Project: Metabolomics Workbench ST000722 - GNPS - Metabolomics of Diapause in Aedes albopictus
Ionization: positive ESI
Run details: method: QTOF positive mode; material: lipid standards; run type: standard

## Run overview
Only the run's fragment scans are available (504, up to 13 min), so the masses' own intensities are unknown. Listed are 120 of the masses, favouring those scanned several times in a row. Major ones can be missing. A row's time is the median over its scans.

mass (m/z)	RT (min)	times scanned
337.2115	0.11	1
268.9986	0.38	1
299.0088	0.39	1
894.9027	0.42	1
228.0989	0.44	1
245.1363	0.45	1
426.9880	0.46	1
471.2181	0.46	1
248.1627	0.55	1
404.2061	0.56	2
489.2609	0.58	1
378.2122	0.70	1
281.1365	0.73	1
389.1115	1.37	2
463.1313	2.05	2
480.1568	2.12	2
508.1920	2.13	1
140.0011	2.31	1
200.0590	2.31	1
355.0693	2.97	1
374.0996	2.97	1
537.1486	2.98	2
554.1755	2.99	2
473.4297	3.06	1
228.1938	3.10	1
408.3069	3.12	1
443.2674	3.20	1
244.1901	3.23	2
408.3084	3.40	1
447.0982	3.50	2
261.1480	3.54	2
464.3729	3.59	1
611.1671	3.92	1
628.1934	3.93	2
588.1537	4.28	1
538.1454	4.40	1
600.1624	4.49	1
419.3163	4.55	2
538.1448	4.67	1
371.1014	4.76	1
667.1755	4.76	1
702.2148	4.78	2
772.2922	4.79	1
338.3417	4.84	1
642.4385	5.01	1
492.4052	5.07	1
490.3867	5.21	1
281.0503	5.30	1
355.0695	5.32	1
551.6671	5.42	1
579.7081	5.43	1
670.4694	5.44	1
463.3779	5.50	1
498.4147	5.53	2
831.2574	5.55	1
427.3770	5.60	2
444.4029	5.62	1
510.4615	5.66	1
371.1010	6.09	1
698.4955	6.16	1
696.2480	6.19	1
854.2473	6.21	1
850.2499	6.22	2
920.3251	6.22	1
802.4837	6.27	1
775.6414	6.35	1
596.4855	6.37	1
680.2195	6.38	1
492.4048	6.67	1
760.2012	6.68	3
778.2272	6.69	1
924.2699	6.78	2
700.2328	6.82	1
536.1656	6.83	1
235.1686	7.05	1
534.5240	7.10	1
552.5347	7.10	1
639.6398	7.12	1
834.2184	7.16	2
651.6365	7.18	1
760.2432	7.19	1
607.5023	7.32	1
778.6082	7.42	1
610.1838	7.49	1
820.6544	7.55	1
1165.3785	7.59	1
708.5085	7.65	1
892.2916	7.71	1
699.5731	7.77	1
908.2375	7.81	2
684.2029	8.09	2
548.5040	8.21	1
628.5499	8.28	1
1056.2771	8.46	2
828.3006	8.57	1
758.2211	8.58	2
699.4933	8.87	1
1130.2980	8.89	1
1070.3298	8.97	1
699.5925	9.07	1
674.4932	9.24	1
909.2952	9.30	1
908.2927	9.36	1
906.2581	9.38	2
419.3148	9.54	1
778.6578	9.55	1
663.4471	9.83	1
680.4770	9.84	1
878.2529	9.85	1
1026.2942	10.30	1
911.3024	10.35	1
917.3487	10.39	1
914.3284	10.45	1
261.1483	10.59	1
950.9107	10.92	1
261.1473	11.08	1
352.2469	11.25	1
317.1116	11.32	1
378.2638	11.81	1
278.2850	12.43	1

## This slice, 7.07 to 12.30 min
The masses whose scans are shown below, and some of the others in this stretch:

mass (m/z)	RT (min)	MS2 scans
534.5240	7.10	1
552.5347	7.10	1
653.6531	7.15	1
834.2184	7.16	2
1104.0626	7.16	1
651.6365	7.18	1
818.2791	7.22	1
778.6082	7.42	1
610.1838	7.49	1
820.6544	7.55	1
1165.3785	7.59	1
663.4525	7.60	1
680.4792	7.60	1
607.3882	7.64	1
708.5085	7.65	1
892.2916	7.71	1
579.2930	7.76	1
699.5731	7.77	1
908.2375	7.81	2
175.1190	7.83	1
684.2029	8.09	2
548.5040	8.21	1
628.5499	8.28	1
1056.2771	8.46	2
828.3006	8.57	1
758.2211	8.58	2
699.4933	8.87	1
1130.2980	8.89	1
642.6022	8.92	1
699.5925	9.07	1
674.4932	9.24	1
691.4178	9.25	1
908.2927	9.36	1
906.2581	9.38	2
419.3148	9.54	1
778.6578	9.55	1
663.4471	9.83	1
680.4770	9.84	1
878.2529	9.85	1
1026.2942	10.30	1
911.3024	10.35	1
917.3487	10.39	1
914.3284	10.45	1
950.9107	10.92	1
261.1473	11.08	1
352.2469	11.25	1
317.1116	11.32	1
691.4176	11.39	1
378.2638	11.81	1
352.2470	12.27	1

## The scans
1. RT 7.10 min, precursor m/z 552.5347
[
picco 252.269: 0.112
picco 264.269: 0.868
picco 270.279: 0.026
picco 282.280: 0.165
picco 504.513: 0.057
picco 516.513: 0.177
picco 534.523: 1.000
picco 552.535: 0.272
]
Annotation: Cer 18:1;O2/17:0, C35H69NO3, [M+H]+; ceramide by its class-specific fragments. Double-bond positions are not determined.
Peak formulas, by exact mass:
- 252.269 C17H34N+
- 264.269 C18H34N+
- 282.280 C18H36NO+
- 504.513 C34H66NO+
- 516.513 C35H66NO+
- 534.523 C35H68NO2+
- 552.535 C35H70NO3+ precursor

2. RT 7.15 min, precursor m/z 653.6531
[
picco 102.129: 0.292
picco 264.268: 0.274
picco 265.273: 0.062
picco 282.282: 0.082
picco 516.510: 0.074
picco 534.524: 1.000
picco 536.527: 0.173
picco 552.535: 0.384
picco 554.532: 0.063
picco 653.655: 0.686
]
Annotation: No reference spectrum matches. Ranked ion formulas (unconfirmed): C41H85N2O3+, score 0.10. By mass alone: 102.129 C6H16N+.

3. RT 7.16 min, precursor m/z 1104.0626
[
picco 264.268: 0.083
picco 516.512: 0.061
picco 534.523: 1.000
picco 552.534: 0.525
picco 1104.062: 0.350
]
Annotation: Appears at about the same time as scan 1, and together they fit one molecule, C35H69NO3, as [M+H]+ there and [2M+H]+ here. The ion is then C70H139N2O6+.

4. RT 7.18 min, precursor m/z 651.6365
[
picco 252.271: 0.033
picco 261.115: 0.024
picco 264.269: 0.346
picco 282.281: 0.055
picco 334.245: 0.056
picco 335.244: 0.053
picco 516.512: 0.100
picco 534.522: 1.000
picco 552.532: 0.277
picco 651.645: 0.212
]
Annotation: [M+NH4]+ of Cer 41:2;O2, C41H79NO3. (p = 0.91).
Peak formulas, by exact mass:
- 264.269 C18H34N+
- 534.522 C35H68NO2+
- 552.532 C35H70NO3+
- 651.645 C41H83N2O3+ precursor

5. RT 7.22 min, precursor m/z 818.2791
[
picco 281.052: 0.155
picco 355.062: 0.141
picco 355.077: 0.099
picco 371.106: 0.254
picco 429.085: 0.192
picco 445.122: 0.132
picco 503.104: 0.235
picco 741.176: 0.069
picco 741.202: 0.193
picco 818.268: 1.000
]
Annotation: Likely siloxane background ion. (p = 0.95)

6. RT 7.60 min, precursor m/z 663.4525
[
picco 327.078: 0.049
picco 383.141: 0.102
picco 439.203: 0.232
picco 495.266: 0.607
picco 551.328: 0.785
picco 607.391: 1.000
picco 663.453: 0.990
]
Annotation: [M+H]+, C42H63O4P, c1cc(OP(=O)(Oc2ccc(C(C)(C)C)cc2C(C)(C)C)Oc2ccc(C(C)(C)C)cc2C(C)(C)C)c(C(C)(C)C)cc1C(C)(C)C, Tris(2,4-di-tert-butylphenyl)phosphate [level 2].
Peak formulas, by exact mass:
- 383.141 C22H24O4P+
- 439.203 C26H32O4P+
- 495.266 C30H40O4P+
- 551.328 C34H48O4P+
- 607.391 C38H56O4P+
- 663.453 C42H64O4P+ precursor

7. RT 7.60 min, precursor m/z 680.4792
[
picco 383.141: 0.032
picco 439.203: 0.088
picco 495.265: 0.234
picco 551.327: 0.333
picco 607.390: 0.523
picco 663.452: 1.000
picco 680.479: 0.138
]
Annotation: Appears at about the same time as scan 6, and together they fit one molecule, C42H63O4P, as [M+H]+ there and [M+NH4]+ here. [M+NH4]+ of C42H63O4P, probably Tris(2,4-di-tert-butylphenyl)phosphate, CC(C)(C)c1ccc(OP(=O)(Oc2ccc(C(C)(C)C)cc2C(C)(C)C)Oc2ccc(C(C)(C)C)cc2C(C)(C)C)c(C(C)(C)C)c1. (p = 0.73).
Possible structures for C42H63O4P [M+NH4]+ (probability):
- Tris(2,4-di-tert-butylphenyl)phosphate, CC(C)(C)c1ccc(OP(=O)(Oc2ccc(C(C)(C)C)cc2C(C)(C)C)Oc2ccc(C(C)(C)C)cc2C(C)(C)C)c(C(C)(C)C)c1: 0.73
- tris(3,5-ditert-butylphenyl) phosphate, CC(C)(C)c1cc(OP(=O)(Oc2cc(C(C)(C)C)cc(C(C)(C)C)c2)Oc2cc(C(C)(C)C)cc(C(C)(C)C)c2)cc(C(C)(C)C)c1: 0.04
- something else: 0.23
Peak formulas, by exact mass:
- 439.203 C26H32O4P+
- 495.265 C30H40O4P+
- 551.327 C34H48O4P+
- 607.390 C38H56O4P+
- 663.452 C42H64O4P+
- 680.479 C42H67NO4P+ precursor

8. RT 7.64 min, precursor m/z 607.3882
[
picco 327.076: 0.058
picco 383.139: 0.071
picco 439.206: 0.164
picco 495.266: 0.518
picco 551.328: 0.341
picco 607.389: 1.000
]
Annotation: Likely formula C38H55O4P ([M+H]+, ion C38H56O4P+). (p = 0.87).
Possible structures for C38H55O4P [M+H]+ (probability):
- CC(C)(C)c1ccc(OP(=O)(Oc2ccc(C(C)(C)C)cc2C(C)(C)C)Oc2ccc(C(C)(C)C)cc2C(C)(C)C)cc1 (in silico): 0.16
- (2-tert-butylphenyl) bis(2,4-ditert-butylphenyl) phosphate, CC(C)(C)c1ccc(OP(=O)(Oc2ccccc2C(C)(C)C)Oc2ccc(C(C)(C)C)cc2C(C)(C)C)c(C(C)(C)C)c1: 0.04
- something else: 0.80
Peak formulas, by exact mass:
- 327.076 C18H16O4P+
- 383.139 C22H24O4P+
- 495.266 C30H40O4P+
- 551.328 C34H48O4P+
- 607.389 C38H56O4P+ precursor

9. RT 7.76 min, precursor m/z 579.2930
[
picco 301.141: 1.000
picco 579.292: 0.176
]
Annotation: Best ion formula, uncertain: C32H44NaO8+. A better scan would help confirm this. (p = 0.82).
Peak formulas, by exact mass:
- 301.141 C16H22NaO4+
- 579.292 C32H44NaO8+ precursor

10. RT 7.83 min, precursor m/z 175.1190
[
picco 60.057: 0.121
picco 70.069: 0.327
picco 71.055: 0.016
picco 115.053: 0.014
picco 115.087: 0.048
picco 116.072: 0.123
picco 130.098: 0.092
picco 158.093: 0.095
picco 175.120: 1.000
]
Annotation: Ion formula C6H15N4O2+; adduct and structure open.

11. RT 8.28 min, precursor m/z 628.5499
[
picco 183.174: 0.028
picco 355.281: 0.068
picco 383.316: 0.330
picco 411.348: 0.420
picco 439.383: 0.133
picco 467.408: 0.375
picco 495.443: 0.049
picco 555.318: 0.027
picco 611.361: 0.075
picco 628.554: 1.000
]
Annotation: [M+NH4]+ of TG 34:0, C37H70O6 (rule-based lipid annotation). Only the total of carbons and double bonds is known.
Peak formulas, by exact mass:
- 183.174 C12H23O+
- 383.316 C23H43O4+
- 411.348 C25H47O4+
- 467.408 C29H55O4+
- 628.554 C37H74NO6+ precursor

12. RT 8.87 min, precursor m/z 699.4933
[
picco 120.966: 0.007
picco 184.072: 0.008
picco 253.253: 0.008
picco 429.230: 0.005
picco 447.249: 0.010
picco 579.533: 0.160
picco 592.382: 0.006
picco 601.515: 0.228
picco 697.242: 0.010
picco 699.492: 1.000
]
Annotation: Likely formula C37H73O8P ([M+Na]+, ion C37H73NaO8P+). (p = 0.99).
Peak formulas, by exact mass:
- 579.533 C35H72NaO4+
- 601.515 C37H70NaO4+
- 699.492 C37H73NaO8P+ precursor

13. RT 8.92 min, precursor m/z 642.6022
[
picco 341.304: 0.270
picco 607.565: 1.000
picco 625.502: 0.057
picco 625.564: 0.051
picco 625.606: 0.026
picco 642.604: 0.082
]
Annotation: Fragments are those of a diacylglycerol. Mass fits DG 18:0_18:0, C39H76O5, as [M+NH4]+. The spectrum gives chain length, not branching or attachment site.
Peak formulas, by exact mass:
- 341.304 C21H41O3+
- 607.565 C39H75O4+
- 642.604 C39H80NO5+ precursor

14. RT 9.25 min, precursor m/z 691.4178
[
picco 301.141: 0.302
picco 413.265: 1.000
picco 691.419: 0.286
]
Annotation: Ion formula C40H60NaO8+; adduct and structure open. (p = 0.94).
Peak formulas, by exact mass:
- 301.141 C16H22NaO4+
- 413.265 C24H38NaO4+
- 691.419 C40H60NaO8+ precursor

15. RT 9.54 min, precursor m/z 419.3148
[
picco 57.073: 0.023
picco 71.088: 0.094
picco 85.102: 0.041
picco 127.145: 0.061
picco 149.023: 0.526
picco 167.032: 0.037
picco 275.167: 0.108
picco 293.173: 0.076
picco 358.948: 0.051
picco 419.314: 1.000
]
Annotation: Best ion formula, uncertain: C26H43O4+. The call may need more than this one scan. (p = 0.68).
Possible structures for C26H42O4 [M+H]+ (probability):
- Diisononyl phthalate, CC(C)CCCCCCOC(=O)c1ccccc1C(=O)OCCCCCCC(C)C: 0.25
- Bis(3,5,5-trimethylhexyl) phthalate, CC(CCOC(=O)c1ccccc1C(=O)OCCC(C)CC(C)(C)C)CC(C)(C)C: 0.05
- Dinonyl phthalate, CCCCCCCCCOC(=O)c1ccccc1C(=O)OCCCCCCCCC: 0.03
- something else: 0.67
Peak formulas, by exact mass:
- 85.102 C6H13+
- 149.023 C8H5O3+
- 419.314 C26H43O4+ precursor

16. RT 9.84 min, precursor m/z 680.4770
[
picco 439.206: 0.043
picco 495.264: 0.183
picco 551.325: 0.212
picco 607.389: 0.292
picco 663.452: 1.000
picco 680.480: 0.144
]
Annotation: [M+NH4]+ of C42H63O4P, probably Tris(2,4-di-tert-butylphenyl)phosphate, CC(C)(C)c1ccc(OP(=O)(Oc2ccc(C(C)(C)C)cc2C(C)(C)C)Oc2ccc(C(C)(C)C)cc2C(C)(C)C)c(C(C)(C)C)c1. (p = 0.73).
Possible structures for C42H63O4P [M+NH4]+ (probability):
- Tris(2,4-di-tert-butylphenyl)phosphate, CC(C)(C)c1ccc(OP(=O)(Oc2ccc(C(C)(C)C)cc2C(C)(C)C)Oc2ccc(C(C)(C)C)cc2C(C)(C)C)c(C(C)(C)C)c1: 0.73
- tris(3,5-ditert-butylphenyl) phosphate, CC(C)(C)c1cc(OP(=O)(Oc2cc(C(C)(C)C)cc(C(C)(C)C)c2)Oc2cc(C(C)(C)C)cc(C(C)(C)C)c2)cc(C(C)(C)C)c1: 0.04
- something else: 0.23
Peak formulas, by exact mass:
- 439.206 C26H32O4P+
- 495.264 C30H40O4P+
- 607.389 C38H56O4P+
- 663.452 C42H64O4P+
- 680.480 C42H67NO4P+ precursor

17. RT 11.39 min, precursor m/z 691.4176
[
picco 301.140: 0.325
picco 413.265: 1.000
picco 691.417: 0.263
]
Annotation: Ion formula C40H60NaO8+; adduct and structure open. (p = 0.94).
Peak formulas, by exact mass:
- 301.140 C16H22NaO4+
- 413.265 C24H38NaO4+
- 691.417 C40H60NaO8+ precursor

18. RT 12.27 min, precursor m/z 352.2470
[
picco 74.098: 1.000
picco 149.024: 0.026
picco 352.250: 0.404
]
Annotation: Best ion formula, uncertain: C20H34NO4+. A better scan would help confirm this.

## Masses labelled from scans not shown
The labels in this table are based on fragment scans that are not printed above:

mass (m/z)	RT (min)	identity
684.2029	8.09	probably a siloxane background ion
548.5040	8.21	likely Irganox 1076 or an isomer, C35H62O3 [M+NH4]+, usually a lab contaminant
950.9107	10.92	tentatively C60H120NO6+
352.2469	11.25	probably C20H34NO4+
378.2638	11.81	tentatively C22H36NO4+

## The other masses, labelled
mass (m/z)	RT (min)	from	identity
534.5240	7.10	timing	probably [M+H-H2O]+ of the molecule that gives 552.5347 (Cer 18:1;O2/17:0)
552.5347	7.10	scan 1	Cer 18:1;O2/17:0, C35H69NO3 [M+H]+
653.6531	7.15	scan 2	no label
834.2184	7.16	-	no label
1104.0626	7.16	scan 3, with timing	probably [2M+H]+ of the molecule that gives 552.5347 (Cer 18:1;O2/17:0)
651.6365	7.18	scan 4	Cer 41:2;O2, C41H79NO3 [M+NH4]+
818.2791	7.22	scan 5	probably a siloxane background ion
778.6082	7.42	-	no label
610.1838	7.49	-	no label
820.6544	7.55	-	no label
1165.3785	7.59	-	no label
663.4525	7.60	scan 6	putatively Tris(2,4-di-tert-butylphenyl)phosphate, C42H63O4P [M+H]+, usually a lab contaminant
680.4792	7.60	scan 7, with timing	probably [M+NH4]+ of the molecule that gives 663.4525 (putatively Tris(2,4-di-tert-butylphenyl)phosphate), usually a lab contaminant
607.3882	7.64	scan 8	probably C38H55O4P [M+H]+
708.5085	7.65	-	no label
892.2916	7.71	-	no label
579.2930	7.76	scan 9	tentatively C32H44NaO8+
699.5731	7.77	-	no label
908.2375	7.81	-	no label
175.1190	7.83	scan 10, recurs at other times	probably C6H15N4O2+ (perhaps background, or a peak's tail)
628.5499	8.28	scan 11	TG 34:0, C37H70O6 [M+NH4]+
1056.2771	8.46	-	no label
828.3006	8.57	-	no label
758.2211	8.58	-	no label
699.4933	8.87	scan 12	probably C37H73O8P [M+Na]+
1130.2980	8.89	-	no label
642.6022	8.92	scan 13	DG 18:0_18:0, C39H76O5 [M+NH4]+
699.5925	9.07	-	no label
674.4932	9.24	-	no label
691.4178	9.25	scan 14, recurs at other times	C40H60NaO8+ (perhaps background, or a peak's tail)
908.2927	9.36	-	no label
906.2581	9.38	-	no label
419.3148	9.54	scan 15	tentatively C26H43O4+
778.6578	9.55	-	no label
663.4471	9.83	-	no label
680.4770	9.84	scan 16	likely Tris(2,4-di-tert-butylphenyl)phosphate, C42H63O4P [M+NH4]+, usually a lab contaminant
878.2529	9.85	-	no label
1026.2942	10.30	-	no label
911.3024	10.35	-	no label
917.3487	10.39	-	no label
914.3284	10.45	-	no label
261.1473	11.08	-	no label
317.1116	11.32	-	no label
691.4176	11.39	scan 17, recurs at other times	C40H60NaO8+ (perhaps background, or a peak's tail)
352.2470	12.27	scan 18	tentatively C20H34NO4+

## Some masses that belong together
- At 7.10 min, 3 masses probably come from one molecule, Cer 18:1;O2/17:0 (C35H69NO3): 552.5347 [M+H]+, 534.5240 [M+H-H2O]+ and 1104.0626 [2M+H]+.
- At 7.60 min, 2 masses probably come from one molecule, putatively Tris(2,4-di-tert-butylphenyl)phosphate (C42H63O4P), usually a lab contaminant: 663.4525 [M+H]+ and 680.4792 [M+NH4]+.